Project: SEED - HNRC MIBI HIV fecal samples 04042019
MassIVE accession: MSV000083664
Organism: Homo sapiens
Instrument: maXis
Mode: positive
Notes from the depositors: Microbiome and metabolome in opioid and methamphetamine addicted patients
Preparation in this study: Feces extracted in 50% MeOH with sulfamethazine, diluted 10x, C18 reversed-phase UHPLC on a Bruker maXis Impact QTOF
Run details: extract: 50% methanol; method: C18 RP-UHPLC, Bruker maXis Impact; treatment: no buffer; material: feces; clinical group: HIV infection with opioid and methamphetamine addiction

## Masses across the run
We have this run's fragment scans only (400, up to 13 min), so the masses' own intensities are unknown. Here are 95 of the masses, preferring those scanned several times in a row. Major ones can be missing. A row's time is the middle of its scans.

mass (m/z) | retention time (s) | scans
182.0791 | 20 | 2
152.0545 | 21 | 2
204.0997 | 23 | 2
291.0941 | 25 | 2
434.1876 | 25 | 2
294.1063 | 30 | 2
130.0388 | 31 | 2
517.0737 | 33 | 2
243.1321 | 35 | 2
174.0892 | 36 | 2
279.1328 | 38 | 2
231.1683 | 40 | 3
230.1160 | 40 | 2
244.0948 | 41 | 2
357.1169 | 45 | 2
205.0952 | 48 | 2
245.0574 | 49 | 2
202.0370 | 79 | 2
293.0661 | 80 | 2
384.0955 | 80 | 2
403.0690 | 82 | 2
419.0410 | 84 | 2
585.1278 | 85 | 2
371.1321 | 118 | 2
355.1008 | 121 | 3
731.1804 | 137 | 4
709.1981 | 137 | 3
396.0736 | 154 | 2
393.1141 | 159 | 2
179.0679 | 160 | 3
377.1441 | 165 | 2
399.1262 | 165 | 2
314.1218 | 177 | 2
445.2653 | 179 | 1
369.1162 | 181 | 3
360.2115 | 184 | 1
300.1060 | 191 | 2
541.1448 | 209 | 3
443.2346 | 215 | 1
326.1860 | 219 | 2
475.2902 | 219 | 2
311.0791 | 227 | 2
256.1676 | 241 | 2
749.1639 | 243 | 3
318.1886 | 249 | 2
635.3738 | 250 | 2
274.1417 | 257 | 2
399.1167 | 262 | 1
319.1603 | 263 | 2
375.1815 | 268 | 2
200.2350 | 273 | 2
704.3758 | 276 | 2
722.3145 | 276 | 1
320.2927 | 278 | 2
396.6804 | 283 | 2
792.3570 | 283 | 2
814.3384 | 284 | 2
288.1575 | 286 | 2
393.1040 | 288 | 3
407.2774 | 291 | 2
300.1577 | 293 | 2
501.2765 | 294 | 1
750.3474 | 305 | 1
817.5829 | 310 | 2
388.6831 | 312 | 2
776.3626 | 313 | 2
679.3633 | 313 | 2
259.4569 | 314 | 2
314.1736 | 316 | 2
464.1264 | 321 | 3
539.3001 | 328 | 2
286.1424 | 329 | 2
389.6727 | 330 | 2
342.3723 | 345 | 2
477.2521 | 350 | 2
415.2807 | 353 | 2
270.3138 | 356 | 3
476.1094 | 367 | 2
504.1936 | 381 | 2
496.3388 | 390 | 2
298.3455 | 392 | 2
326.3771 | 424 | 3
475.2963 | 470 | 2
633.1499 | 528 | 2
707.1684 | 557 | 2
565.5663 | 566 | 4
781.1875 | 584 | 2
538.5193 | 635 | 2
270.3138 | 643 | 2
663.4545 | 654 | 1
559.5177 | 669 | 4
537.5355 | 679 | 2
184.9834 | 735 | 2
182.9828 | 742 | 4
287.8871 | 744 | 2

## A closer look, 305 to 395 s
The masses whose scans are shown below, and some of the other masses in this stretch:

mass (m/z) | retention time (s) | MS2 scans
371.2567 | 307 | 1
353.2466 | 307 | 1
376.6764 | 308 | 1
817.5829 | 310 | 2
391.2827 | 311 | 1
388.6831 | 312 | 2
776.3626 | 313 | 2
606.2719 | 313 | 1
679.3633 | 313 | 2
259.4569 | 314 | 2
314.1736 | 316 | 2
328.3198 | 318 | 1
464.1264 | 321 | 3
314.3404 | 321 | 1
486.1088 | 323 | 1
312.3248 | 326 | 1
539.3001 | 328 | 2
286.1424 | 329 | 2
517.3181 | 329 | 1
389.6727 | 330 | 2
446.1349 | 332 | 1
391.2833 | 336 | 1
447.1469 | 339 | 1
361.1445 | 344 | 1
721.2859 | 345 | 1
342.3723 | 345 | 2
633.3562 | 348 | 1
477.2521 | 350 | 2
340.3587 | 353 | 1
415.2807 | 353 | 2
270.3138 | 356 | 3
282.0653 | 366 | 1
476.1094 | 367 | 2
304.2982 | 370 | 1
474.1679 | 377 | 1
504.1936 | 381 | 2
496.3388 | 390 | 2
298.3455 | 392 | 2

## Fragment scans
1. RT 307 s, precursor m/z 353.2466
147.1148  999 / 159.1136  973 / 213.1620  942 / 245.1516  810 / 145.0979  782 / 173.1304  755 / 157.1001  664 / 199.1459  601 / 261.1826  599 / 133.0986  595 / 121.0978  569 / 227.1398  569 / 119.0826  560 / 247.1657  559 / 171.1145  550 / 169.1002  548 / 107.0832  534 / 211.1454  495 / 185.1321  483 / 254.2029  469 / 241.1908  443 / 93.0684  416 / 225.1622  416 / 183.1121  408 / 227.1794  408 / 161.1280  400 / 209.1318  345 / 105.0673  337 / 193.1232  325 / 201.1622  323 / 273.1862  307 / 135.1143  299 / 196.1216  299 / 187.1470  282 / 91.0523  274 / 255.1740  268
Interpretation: Tentative composition C24H33O2+. Another ion of the same compound would help confirm this.
Assigned peaks: 91.0523 C7H7+; 93.0684 C7H9+; 107.0832 C8H11+; 133.0986 C10H13+; 135.1143 C10H15+; 147.1148 C11H15+; 157.1001 C12H13+ (loss of C12H20O2); 169.1002 C13H13+ (loss of C11H20O2); 171.1145 C13H15+ (loss of C11H18O2); 173.1304 C13H17+ (loss of C11H16O2); 185.1321 C14H17+ (loss of C10H16O2); 187.1470 C14H19+ (loss of C10H14O2); 199.1459 C15H19+ (loss of C9H14O2); 201.1622 C15H21+ (loss of C9H12O2); 209.1318 C16H17+ (loss of C8H16O2); 211.1454 C16H19+ (loss of C8H14O2); 213.1620 C16H21+ (loss of C8H12O2); 225.1622 C17H21+ (loss of C7H12O2); 227.1398 C16H19O+ (loss of C8H14O); 241.1908 C18H25+ (loss of C6H8O2); 245.1516 C16H21O2+ (loss of C8H12); 247.1657 C16H23O2+ (loss of C8H10); 261.1826 C17H25O2+ (loss of C7H8)

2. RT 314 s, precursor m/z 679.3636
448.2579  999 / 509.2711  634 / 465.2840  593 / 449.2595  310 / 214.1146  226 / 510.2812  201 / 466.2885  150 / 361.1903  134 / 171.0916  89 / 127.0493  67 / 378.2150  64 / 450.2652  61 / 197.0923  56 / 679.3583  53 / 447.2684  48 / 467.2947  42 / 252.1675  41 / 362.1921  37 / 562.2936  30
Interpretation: Tentatively CC(C)c1nc(CN(C)C(=O)NC(CCN2CCOCC2)C(=O)NC(CCC(Cc2ccccc2)NC(=O)O)Cc2ccccc2)cs1 or a related isomer (C36H50N6O5S, [M+H]+).
Assigned peaks: 127.0493 C5H7N2O2+; 252.1675 C13H22N3O2+; 679.3583 C36H51N6O5S+ (precursor)
Possible structures for C36H50N6O5S [M+H]+ (probability): CC(C)c1nc(CN(C)C(=O)NC(CCN2CCOCC2)C(=O)NC(CCC(Cc2ccccc2)NC(=O)O)Cc2ccccc2)cs1: 39%; something else: 61%

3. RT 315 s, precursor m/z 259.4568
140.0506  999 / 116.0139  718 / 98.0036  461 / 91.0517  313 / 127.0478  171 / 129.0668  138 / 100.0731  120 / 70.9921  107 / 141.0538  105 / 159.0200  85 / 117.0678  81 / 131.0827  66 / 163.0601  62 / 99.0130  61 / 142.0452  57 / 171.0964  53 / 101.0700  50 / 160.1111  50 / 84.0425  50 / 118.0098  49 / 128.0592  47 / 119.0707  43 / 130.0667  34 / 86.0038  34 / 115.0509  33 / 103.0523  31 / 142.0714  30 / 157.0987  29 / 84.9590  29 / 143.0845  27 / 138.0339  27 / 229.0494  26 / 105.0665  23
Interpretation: No confident match or formula.

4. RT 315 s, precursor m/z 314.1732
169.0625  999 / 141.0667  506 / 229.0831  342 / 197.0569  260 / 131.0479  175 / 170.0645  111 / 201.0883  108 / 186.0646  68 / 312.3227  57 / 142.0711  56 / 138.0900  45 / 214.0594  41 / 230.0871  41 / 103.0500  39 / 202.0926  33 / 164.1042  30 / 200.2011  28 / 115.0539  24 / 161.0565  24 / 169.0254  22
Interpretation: Ion formula C19H24NO3+; adduct and structure open.
Assigned peaks: 131.0479 C9H7O+ (loss of C10H17NO2); 138.0900 C8H12NO+ (loss of C11H12O2); 169.0625 C12H9O+ (loss of C7H15NO2); 197.0569 C13H9O2+ (loss of C6H15NO); 201.0883 C13H13O2+ (loss of C6H11NO); 229.0831 C14H13O3+ (loss of C5H11N)

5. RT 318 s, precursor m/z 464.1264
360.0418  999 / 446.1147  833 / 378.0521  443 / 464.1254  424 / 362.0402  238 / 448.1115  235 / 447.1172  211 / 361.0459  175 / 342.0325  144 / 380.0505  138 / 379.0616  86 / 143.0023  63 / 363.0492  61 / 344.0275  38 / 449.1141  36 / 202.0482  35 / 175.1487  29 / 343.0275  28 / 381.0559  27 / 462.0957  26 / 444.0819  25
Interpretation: Tentatively COc1cc2c(cc1C(O)c1cccc(Cl)c1F)c(=O)c(C(=O)O)cn2C(CO)C(C)C or a related isomer (C23H23ClFNO6, [M+H]+).
Assigned peaks: 360.0418 C18H12ClFNO4+ (loss of C5H12O2); 362.0402 C17H13ClNO6+ (loss of C6H11F); 378.0521 C18H14ClFNO5+ (loss of C5H10O); 446.1147 C23H22ClFNO5+ (loss of H2O); 464.1254 C23H24ClFNO6+ (precursor)
Possible structures for C23H23ClFNO6 [M+H]+ (probability): COc1cc2c(cc1C(O)c1cccc(Cl)c1F)c(=O)c(C(=O)O)cn2C(CO)C(C)C: 30%; COc1cc2c(cc1Cc1ccc(O)c(Cl)c1F)c(=O)c(C(=O)O)cn2C(CO)C(C)C: 22%; COc1cc2c(cc1Cc1cccc(Cl)c1F)c(O)c(C(=O)O)c(=O)n2C(CO)C(C)C: 4%; something else: 44%

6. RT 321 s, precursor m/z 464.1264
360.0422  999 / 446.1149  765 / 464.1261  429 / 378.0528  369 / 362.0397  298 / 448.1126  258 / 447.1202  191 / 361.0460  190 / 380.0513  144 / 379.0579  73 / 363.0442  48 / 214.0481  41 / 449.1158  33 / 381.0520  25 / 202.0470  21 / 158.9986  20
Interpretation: Tentatively COc1cc2c(cc1C(O)c1cccc(Cl)c1F)c(=O)c(C(=O)O)cn2C(CO)C(C)C or a related isomer (C23H23ClFNO6, [M+H]+).
Assigned peaks: 360.0422 C18H12ClFNO4+ (loss of C5H12O2); 362.0397 C17H13ClNO6+ (loss of C6H11F); 378.0528 C18H14ClFNO5+ (loss of C5H10O); 446.1149 C23H22ClFNO5+ (loss of H2O); 464.1261 C23H24ClFNO6+ (precursor)
Possible structures for C23H23ClFNO6 [M+H]+ (probability): COc1cc2c(cc1C(O)c1cccc(Cl)c1F)c(=O)c(C(=O)O)cn2C(CO)C(C)C: 30%; COc1cc2c(cc1Cc1ccc(O)c(Cl)c1F)c(=O)c(C(=O)O)cn2C(CO)C(C)C: 22%; COc1cc2c(cc1Cc1cccc(Cl)c1F)c(O)c(C(=O)O)c(=O)n2C(CO)C(C)C: 4%; something else: 44%

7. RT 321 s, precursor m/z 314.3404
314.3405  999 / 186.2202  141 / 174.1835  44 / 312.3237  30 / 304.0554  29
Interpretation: Ion formula C20H44NO+; adduct and structure open.
Assigned peaks: 174.1835 C10H24NO+ (loss of C10H20); 186.2202 C12H28N+ (loss of C8H16O); 314.3405 C20H44NO+ (precursor)

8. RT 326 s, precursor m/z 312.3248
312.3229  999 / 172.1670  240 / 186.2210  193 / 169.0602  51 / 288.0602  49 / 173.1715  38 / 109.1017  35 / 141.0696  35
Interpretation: Tentative composition C20H42NO+.
Assigned peaks: 172.1670 C10H22NO+ (loss of C10H20); 186.2210 C12H28N+ (loss of C8H14O); 312.3229 C20H42NO+ (precursor)
Possible structures for C20H41NO [M+H]+ (probability): N-decyldecanamide, CCCCCCCCCCNC(=O)CCCCCCCCC: 22%; something else: 78%

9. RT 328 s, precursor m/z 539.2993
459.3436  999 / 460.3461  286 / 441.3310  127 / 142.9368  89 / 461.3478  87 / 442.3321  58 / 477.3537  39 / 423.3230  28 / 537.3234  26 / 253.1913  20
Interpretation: Likely formula C27H48O7S ([M+Na]+, ion C27H48NaO7S+). Another ion of the same compound would help confirm this.
Assigned peaks: 441.3310 C27H46NaO3+ (loss of H2O4S); 459.3436 C27H48NaO4+ (loss of SO3)

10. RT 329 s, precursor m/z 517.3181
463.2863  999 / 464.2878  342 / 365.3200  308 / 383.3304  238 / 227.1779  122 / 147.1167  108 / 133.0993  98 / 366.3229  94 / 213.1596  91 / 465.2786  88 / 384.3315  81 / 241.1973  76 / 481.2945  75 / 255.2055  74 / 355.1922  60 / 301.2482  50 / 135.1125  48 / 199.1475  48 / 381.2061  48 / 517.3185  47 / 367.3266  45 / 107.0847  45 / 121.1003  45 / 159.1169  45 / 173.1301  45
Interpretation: Elutes with scan 9, and the two masses fit one molecule, C27H48O7S, as [M+Na]+ there and [M+H]+ here. That would make the ion C27H49O7S+.
Assigned peaks: 107.0847 C8H11+; 121.1003 C9H13+; 133.0993 C10H13+; 173.1301 C13H17+; 199.1475 C15H19+; 227.1779 C17H23+; 241.1973 C15H29S+; 301.2482 C21H33O+; 355.1922 C19H31O4S+ (loss of C8H18O3); 365.3200 C24H45S+ (loss of C3H4O7); 383.3304 C24H47OS+ (loss of C3H2O6); 463.2863 C27H43O4S+ (loss of 3 H2O); 481.2945 C27H45O5S+ (loss of 2 H2O); 517.3185 C27H49O7S+ (precursor)
Possible structures for C27H48O7S [M+H]+ (probability): CC(CCCC(C)C1CCC2C3C(O)CC4CC(O)CCC4(C)C3CC(O)C12C)COS(=O)(=O)O (in silico): 13%; something else: 87%

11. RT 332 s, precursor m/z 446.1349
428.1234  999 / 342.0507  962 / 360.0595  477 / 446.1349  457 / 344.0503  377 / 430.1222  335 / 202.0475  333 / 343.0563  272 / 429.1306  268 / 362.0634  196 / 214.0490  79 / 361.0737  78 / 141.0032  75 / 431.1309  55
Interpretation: Neutral losses: H2O to 428.1234.

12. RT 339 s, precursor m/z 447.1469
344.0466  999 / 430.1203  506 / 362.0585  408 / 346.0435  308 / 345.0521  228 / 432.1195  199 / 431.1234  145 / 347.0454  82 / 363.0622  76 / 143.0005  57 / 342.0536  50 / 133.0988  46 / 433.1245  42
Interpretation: Tentative formulas, best first: C24H23N4O3S+, score 0.42.

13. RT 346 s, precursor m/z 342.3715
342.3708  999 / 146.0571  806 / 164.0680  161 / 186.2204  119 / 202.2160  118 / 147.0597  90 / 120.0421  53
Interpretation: Ion formula C22H48NO+; adduct and structure open. This scan alone may not settle the call.

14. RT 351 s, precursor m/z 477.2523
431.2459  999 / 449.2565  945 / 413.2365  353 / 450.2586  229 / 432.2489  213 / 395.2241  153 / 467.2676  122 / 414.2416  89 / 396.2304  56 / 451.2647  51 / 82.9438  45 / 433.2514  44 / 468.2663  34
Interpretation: Neutral losses: CO to 449.2565, CH2O2 to 431.2459, CH2O2 + H2O to 413.2365.

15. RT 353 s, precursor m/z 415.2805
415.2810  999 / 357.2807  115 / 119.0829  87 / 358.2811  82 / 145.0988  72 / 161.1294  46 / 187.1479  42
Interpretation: Ion formula C24H40NaO4+; adduct and structure open.
Assigned peaks: 145.0988 C11H13+; 415.2810 C24H40NaO4+ (precursor)

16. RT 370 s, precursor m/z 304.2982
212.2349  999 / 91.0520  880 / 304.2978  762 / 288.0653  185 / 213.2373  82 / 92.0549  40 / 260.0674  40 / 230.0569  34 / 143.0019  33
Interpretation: Benzododecinium, CCCCCCCCCCCC[N+](C)(C)Cc1ccccc1 or a close isomer (C21H38N, [M]+).
Assigned peaks: 91.0520 C7H7+; 212.2349 C14H30N+ (loss of C7H8); 304.2978 C21H38N+ (precursor)

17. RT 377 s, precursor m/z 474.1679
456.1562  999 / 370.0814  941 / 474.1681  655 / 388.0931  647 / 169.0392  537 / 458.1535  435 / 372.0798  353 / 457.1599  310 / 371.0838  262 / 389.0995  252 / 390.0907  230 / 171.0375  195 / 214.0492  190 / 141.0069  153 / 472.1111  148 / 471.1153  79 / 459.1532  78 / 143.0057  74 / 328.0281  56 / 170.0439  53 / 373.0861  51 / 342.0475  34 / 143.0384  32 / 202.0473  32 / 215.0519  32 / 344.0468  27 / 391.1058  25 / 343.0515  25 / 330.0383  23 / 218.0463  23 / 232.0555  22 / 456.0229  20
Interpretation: Formula C21H21F2N7O4 ([M+H]+), rings plus double bonds: 14. No structure assigned.
Assigned peaks: 171.0375 C6H7N2O4+; 370.0814 C16H10F2N7O2+ (loss of C5H12O2); 372.0798 C15H11FN7O4+ (loss of C6H11F); 388.0931 C16H12F2N7O3+ (loss of C5H10O); 456.1562 C21H20F2N7O3+ (loss of H2O); 474.1681 C21H22F2N7O4+ (precursor)

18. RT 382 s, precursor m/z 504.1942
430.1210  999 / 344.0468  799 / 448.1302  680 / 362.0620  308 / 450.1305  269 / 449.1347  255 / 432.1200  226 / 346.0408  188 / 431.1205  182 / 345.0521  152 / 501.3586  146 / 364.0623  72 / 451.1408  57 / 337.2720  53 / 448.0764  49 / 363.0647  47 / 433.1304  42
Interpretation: Tentative composition C31H28FNNaO3+. Another ion of the same compound would help confirm this.

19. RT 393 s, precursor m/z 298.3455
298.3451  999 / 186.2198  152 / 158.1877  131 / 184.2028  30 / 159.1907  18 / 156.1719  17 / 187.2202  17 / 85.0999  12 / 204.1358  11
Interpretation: Ion formula C20H44N+; adduct and structure open.
Assigned peaks: 85.0999 C6H13+; 156.1719 C10H22N+ (loss of C10H22); 158.1877 C10H24N+ (loss of C10H20); 184.2028 C12H26N+ (loss of C8H18); 186.2198 C12H28N+ (loss of C8H16); 298.3451 C20H44N+ (precursor)

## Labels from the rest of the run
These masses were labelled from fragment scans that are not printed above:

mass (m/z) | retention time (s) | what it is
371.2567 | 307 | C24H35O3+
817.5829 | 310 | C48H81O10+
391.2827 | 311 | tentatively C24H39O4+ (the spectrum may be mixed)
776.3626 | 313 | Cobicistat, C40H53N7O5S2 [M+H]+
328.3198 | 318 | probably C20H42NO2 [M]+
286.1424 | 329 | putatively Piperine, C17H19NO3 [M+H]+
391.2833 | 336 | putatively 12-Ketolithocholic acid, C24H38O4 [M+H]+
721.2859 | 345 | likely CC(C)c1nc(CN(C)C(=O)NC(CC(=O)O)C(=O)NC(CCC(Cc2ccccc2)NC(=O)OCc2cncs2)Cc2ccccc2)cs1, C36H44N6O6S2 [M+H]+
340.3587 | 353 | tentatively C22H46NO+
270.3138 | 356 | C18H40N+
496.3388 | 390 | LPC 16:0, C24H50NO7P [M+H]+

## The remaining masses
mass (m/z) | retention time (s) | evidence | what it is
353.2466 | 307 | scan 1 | tentatively C24H33O2+
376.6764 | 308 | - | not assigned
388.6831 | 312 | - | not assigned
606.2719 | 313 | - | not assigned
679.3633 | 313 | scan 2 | tentatively CC(C)c1nc(CN(C)C(=O)NC(CCN2CCOCC2)C(=O)NC(CCC(Cc2ccccc2)NC(=O)O)Cc2ccccc2)cs1 or an isomer, C36H50N6O5S [M+H]+
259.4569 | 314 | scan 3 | not assigned
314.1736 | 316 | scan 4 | C19H24NO3+
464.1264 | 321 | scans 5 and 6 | tentatively COc1cc2c(cc1C(O)c1cccc(Cl)c1F)c(=O)c(C(=O)O)cn2C(CO)C(C)C or an isomer, C23H23ClFNO6 [M+H]+
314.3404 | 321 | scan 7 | C20H44NO+
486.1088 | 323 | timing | probably [M+Na]+ of the molecule that gives 464.1264 (C23H23ClFNO6)
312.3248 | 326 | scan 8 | tentatively C20H42NO+
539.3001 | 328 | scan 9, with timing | probably [M+Na]+ of the molecule that gives 517.3181 (C27H48O7S)
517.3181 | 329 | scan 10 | probably C27H48O7S [M+H]+
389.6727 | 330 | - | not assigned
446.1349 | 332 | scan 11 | not assigned
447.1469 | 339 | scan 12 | not assigned
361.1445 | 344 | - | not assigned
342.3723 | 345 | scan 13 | probably C22H48NO+
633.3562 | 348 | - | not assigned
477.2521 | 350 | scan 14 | not assigned
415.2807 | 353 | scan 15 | C24H40NaO4+
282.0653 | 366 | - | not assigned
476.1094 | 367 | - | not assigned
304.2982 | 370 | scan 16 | Benzododecinium or an isomer, C21H38N [M]+, usually a lab contaminant
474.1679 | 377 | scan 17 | probably C21H21F2N7O4 [M+H]+
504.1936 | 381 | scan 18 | tentatively C31H28FNNaO3+
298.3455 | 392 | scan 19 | C20H44N+

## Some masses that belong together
- At 321 s, 2 masses probably come from one molecule, tentatively COc1cc2c(cc1C(O)c1cccc(Cl)c1F)c(=O)c(C(=O)O)cn2C(CO)C(C)C or an isomer (C23H23ClFNO6): 464.1264 [M+H]+ and 486.1088 [M+Na]+.
- At 329 s, 2 masses probably come from one molecule, C27H48O7S: 517.3181 [M+H]+ and 539.3001 [M+Na]+.